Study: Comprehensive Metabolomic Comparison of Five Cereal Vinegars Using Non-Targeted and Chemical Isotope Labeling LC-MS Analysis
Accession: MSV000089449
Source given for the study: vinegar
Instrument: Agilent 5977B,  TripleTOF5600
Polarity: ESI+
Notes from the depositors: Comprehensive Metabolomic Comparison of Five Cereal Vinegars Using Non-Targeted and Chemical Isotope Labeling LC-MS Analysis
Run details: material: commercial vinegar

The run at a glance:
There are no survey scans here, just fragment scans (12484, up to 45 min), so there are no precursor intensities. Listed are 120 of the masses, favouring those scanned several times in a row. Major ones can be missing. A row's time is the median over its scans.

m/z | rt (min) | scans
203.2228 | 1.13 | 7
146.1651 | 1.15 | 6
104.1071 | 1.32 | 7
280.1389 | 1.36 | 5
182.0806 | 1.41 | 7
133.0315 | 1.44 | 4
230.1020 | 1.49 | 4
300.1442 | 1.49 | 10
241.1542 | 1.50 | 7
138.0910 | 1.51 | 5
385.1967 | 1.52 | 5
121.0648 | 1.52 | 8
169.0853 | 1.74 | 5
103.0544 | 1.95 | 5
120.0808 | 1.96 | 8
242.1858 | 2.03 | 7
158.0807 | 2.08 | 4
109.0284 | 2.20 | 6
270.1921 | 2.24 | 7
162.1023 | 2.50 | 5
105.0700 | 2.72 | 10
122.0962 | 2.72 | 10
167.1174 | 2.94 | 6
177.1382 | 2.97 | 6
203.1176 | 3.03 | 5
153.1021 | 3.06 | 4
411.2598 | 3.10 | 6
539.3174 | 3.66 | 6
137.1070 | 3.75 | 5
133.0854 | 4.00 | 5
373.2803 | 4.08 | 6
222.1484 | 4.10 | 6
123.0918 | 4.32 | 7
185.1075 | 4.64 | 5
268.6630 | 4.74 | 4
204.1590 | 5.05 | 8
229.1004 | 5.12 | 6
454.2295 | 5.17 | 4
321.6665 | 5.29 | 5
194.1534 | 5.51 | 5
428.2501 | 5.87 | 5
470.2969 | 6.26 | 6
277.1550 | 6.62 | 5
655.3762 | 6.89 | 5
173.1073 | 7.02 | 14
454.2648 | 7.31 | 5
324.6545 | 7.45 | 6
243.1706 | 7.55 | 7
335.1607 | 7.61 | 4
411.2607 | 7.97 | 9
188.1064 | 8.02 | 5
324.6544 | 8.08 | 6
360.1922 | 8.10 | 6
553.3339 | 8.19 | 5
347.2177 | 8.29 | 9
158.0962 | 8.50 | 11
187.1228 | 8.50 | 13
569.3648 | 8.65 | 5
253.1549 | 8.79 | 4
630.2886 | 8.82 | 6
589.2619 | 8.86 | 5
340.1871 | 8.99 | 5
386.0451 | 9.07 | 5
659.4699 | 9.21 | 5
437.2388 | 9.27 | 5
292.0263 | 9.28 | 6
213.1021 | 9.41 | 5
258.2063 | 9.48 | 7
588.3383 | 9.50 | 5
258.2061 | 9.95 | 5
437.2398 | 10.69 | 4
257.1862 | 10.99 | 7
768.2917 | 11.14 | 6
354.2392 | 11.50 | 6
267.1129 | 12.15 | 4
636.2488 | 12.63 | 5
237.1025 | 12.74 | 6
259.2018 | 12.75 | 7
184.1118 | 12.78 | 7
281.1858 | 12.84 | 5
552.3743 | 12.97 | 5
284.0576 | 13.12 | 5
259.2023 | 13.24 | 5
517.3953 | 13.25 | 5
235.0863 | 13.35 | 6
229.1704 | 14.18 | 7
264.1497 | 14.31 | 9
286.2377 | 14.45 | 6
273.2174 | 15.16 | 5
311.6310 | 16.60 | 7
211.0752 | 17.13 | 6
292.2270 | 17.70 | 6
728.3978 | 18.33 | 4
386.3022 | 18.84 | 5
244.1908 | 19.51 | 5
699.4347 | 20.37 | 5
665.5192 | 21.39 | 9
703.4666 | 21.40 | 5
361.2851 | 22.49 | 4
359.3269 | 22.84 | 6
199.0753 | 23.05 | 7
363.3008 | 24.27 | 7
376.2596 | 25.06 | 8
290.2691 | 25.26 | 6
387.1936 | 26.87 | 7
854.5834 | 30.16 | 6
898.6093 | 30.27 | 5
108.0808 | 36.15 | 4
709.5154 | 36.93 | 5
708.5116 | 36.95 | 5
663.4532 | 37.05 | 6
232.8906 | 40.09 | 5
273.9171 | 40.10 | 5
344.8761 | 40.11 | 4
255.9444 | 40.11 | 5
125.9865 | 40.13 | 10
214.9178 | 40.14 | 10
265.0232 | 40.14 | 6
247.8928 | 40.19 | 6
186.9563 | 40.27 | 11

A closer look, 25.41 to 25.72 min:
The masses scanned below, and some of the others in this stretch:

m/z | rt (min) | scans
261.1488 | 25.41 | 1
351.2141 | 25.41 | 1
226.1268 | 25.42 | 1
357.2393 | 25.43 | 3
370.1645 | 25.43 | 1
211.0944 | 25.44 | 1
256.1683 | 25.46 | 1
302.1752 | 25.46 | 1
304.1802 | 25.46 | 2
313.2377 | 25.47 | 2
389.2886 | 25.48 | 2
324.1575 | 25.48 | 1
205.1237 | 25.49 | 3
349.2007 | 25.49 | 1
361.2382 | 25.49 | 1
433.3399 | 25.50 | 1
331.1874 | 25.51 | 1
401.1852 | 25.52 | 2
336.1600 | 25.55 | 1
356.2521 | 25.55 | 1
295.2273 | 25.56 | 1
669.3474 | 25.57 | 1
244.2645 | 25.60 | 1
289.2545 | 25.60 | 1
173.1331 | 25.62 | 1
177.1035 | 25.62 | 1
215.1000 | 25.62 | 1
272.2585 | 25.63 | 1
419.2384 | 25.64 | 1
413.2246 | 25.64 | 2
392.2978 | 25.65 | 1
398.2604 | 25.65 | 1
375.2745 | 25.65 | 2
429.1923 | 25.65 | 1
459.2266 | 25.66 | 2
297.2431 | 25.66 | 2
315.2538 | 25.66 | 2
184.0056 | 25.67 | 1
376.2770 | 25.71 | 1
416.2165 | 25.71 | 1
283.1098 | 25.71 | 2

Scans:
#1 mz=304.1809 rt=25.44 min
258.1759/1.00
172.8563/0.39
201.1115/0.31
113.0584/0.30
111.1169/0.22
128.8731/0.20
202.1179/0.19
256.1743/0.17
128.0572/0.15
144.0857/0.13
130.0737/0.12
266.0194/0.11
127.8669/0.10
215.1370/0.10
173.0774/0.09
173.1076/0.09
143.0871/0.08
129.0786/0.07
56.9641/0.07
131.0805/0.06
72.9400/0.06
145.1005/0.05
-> Neutral losses: CH2O2 to 258.1759. By mass alone: 131.0805 C5H11N2O2+, 111.1169 C8H15+.

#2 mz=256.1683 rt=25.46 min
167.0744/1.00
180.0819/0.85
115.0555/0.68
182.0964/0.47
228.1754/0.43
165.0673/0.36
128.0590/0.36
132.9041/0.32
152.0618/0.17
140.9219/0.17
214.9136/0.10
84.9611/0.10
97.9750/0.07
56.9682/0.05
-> Tentative composition C17H22NO+.

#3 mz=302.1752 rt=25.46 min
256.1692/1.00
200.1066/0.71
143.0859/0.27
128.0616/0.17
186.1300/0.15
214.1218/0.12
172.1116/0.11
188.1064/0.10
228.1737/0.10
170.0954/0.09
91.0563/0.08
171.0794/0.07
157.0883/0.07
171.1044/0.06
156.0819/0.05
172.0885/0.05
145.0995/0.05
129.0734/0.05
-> C18H24NO3+; most likely C18H23NO3 as [M+H]+. No structure assigned. Class: Carboxylic acids and derivatives.
Fragment ions: 128.0616: C10H8+•; 143.0859: C11H11+ loss of C7H13NO3; 156.0819: C11H10N+ loss of C7H14O3; 170.0954: C12H12N+ loss of C6H12O3; 171.0794: C12H11O+ loss of C6H13NO2; 172.1116: C12H14N+ loss of C6H10O3; 188.1064: C12H14NO+ loss of C6H10O2; 200.1066: C13H14NO+ loss of C5H10O2; 214.1218: C14H16NO+ loss of C4H8O2; 228.1737: C16H22N+ loss of C2H2O3; 256.1692: C17H22NO+ loss of CH2O2

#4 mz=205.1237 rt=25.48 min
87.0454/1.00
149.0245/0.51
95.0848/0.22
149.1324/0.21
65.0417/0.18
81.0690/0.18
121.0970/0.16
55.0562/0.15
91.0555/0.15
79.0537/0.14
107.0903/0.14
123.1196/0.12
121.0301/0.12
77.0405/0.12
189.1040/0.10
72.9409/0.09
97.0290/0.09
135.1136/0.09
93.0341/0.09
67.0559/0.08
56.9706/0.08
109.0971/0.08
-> Tentative composition C13H17O2+. This spectrum alone may not be enough to confirm it.

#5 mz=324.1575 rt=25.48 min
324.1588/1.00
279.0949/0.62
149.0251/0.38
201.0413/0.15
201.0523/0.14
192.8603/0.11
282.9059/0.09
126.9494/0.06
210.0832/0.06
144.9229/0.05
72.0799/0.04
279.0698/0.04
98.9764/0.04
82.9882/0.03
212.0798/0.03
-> Ion formula C18H23NNaO3+; adduct and structure open. This ion alone may not settle the call.

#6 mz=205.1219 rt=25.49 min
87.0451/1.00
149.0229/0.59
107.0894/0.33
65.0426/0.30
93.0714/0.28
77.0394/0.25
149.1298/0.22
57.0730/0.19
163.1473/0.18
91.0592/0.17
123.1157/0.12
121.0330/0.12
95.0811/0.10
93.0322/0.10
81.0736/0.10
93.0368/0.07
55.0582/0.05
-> Tentative composition C13H17O2+. This spectrum alone may not be enough to confirm it. Much of the strong signal is not assigned to this ion.

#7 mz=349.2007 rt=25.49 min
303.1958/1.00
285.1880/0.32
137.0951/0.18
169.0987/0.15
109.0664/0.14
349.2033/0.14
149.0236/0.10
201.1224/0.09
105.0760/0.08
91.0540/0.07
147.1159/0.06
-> Ion formula C20H29O5+; adduct and structure open.
Fragment ions: 91.0540: C7H7+; 137.0951: C9H13O+; 147.1159: C11H15+; 149.0236: C8H5O3+; 303.1958: C19H27O3+ loss of CH2O2; 349.2033: C20H29O5+ (precursor)

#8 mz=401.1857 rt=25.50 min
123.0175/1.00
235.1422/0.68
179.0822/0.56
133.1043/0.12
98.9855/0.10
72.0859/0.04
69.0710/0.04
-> Likely calcium adduct ion: CaC18H33O7+.

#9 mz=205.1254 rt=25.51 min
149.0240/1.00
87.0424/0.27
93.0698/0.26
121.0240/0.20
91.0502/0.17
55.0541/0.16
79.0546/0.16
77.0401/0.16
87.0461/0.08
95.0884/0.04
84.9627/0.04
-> By mass alone: 55.0541 C4H7+.

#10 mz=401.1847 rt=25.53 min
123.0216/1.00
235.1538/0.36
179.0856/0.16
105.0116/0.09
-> Likely calcium adduct ion: CaC18H33O7+.

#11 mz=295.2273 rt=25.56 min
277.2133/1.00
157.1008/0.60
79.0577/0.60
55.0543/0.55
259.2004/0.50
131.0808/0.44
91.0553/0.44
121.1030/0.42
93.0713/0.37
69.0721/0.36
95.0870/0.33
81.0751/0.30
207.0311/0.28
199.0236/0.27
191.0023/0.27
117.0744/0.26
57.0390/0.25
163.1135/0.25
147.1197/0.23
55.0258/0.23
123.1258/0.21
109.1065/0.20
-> Ion formula C18H31O3+; adduct and structure open. This ion alone may not settle the call. Much of the strong signal is not assigned to this ion.

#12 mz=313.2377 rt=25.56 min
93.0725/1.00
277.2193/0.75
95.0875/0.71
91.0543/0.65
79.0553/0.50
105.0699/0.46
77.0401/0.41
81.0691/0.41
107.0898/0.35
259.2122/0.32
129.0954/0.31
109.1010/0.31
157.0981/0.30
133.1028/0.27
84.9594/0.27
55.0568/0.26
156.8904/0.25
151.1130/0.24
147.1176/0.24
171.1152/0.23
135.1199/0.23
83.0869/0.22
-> Ion formula C18H33O4+; adduct and structure open. Much of the strong signal is not assigned to this ion.

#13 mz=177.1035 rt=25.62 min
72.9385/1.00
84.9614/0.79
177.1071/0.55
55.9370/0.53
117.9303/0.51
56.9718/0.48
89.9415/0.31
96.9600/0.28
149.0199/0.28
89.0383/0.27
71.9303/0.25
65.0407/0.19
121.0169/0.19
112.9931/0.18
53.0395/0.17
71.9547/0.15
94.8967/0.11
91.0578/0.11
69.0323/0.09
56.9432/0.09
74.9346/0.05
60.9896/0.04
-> By mass alone: 89.0383 C7H5+, 53.0395 C4H5+.

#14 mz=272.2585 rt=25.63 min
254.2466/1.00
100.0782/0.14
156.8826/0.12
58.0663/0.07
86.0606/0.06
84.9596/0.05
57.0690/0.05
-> C16H34NO2+; most likely C16H33NO2 as [M+H]+. No structure assigned.
Possible structures for C16H33NO2 [M+H]+ (probability): CCCCCCCCCCCCN1CCOC(O)C1 (in silico) 0.11; other 0.89
Fragment ions: 57.0690: C4H9+; 58.0663: C3H8N+; 86.0606: C4H8NO+ loss of C12H26O; 254.2466: C16H32NO+ loss of H2O

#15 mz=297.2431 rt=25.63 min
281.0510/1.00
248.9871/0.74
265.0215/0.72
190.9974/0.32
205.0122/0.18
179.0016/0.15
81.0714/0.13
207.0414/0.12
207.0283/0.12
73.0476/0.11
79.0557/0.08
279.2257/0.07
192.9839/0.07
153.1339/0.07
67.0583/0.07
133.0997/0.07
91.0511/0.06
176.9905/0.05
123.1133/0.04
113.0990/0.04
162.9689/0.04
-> Likely siloxane background ion.

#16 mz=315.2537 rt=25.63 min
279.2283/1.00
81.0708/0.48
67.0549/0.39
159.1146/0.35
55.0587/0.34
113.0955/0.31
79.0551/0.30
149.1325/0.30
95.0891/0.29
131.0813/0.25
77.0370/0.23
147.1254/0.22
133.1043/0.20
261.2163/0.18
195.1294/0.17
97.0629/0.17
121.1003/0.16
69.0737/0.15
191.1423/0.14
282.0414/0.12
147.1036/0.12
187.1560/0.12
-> Ion formula C18H35O4+; adduct and structure open.

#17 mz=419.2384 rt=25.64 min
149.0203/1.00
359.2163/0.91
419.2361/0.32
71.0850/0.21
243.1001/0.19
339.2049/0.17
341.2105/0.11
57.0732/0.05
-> Tentative composition C20H31N6O4+. This spectrum alone may not be enough to confirm it.
Possible structures for C20H30N6O4 [M+H]+ (probability): prolylphenylalanylarginine, NC(N)=NCCCC(NC(=O)C(Cc1ccccc1)NC(=O)C1CCCN1)C(=O)O 0.40; other 0.60
Fragment ions: 71.0850: C5H11+; 419.2361: C20H31N6O4+ (precursor)

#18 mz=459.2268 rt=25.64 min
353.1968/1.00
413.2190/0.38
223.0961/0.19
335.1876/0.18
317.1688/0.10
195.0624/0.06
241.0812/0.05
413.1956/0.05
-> Tentative formulas, best first: C20H35N4O6S+ 0.12.

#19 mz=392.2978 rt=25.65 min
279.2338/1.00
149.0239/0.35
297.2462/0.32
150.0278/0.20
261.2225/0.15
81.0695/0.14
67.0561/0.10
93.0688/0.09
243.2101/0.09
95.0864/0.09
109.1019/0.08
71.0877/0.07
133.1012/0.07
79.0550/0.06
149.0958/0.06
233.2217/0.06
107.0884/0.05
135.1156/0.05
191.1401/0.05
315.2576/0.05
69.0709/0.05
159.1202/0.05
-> By mass alone: 133.1012 C10H13+, 109.1019 C8H13+, 95.0864 C7H11+, 81.0695 C6H9+, 79.0550 C6H7+.

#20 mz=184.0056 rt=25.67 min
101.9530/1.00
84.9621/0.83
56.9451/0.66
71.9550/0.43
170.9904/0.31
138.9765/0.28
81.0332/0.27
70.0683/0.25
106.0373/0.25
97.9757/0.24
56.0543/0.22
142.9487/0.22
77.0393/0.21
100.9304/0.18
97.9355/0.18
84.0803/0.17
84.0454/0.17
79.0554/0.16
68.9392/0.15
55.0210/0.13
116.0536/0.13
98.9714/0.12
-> By mass alone: 77.0393 C6H5+.

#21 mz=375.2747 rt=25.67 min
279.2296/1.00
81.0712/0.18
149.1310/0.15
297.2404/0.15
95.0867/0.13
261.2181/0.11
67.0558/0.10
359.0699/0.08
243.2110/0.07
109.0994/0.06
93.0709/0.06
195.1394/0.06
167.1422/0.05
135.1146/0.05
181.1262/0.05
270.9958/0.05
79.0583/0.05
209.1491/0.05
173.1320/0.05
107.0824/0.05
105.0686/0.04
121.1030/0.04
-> Tentative formulas, best first: C21H35N4O2+ 0.09. By mass alone: 95.0867 C7H11+, 93.0709 C7H9+.

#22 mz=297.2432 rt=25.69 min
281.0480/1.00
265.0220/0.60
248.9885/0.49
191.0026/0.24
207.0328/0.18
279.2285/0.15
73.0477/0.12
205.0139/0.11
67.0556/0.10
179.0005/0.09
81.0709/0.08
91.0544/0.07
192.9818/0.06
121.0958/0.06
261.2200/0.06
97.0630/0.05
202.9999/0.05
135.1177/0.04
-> Likely siloxane background ion. A better scan would help confirm this.

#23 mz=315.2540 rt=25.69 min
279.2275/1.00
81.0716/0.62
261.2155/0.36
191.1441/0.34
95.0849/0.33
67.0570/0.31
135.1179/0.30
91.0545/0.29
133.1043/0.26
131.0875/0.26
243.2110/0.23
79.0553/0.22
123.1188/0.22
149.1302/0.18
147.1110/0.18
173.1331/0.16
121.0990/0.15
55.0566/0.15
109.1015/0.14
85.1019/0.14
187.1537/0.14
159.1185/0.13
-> Ion formula C18H35O4+; adduct and structure open. A better scan would help confirm this. Much of the strong signal is not assigned to this ion.

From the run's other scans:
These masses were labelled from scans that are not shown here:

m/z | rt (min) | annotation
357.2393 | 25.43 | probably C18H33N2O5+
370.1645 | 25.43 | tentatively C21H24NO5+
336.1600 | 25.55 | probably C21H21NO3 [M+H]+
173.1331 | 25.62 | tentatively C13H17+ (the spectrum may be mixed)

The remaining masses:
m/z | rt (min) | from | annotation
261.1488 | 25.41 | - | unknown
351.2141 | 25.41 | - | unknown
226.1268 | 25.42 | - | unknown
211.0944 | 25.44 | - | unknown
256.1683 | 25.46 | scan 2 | tentatively C17H22NO+
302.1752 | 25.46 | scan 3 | probably C18H23NO3 [M+H]+
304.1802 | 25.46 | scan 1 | unknown
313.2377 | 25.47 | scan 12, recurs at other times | probably C18H33O4+ (the spectrum may be mixed) (perhaps background, or a peak's tail)
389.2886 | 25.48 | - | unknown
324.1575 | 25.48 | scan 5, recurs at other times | probably C18H23NNaO3+ (perhaps background, or a peak's tail)
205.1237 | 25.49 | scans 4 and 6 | tentatively C13H17O2+
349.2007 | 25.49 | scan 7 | C20H29O5+
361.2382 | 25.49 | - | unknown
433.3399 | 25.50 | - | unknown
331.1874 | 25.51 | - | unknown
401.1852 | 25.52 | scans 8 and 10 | probably a calcium adduct ion
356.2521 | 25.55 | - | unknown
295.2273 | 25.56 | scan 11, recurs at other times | probably C18H31O3+ (the spectrum may be mixed) (perhaps background, or a peak's tail)
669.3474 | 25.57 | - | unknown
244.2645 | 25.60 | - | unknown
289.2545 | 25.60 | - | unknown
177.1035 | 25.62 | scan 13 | unknown
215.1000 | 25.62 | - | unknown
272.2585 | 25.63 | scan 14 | probably C16H33NO2 [M+H]+
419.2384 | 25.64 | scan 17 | tentatively C20H31N6O4+
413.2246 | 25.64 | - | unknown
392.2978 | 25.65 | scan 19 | unknown
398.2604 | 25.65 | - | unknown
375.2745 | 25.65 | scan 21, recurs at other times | unknown (perhaps background, or a peak's tail)
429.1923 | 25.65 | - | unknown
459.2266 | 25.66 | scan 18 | unknown
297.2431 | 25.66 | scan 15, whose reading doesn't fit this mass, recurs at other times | unknown (perhaps background, or a peak's tail)
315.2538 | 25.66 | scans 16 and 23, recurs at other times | probably C18H35O4+ (perhaps background, or a peak's tail)
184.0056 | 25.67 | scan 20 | unknown
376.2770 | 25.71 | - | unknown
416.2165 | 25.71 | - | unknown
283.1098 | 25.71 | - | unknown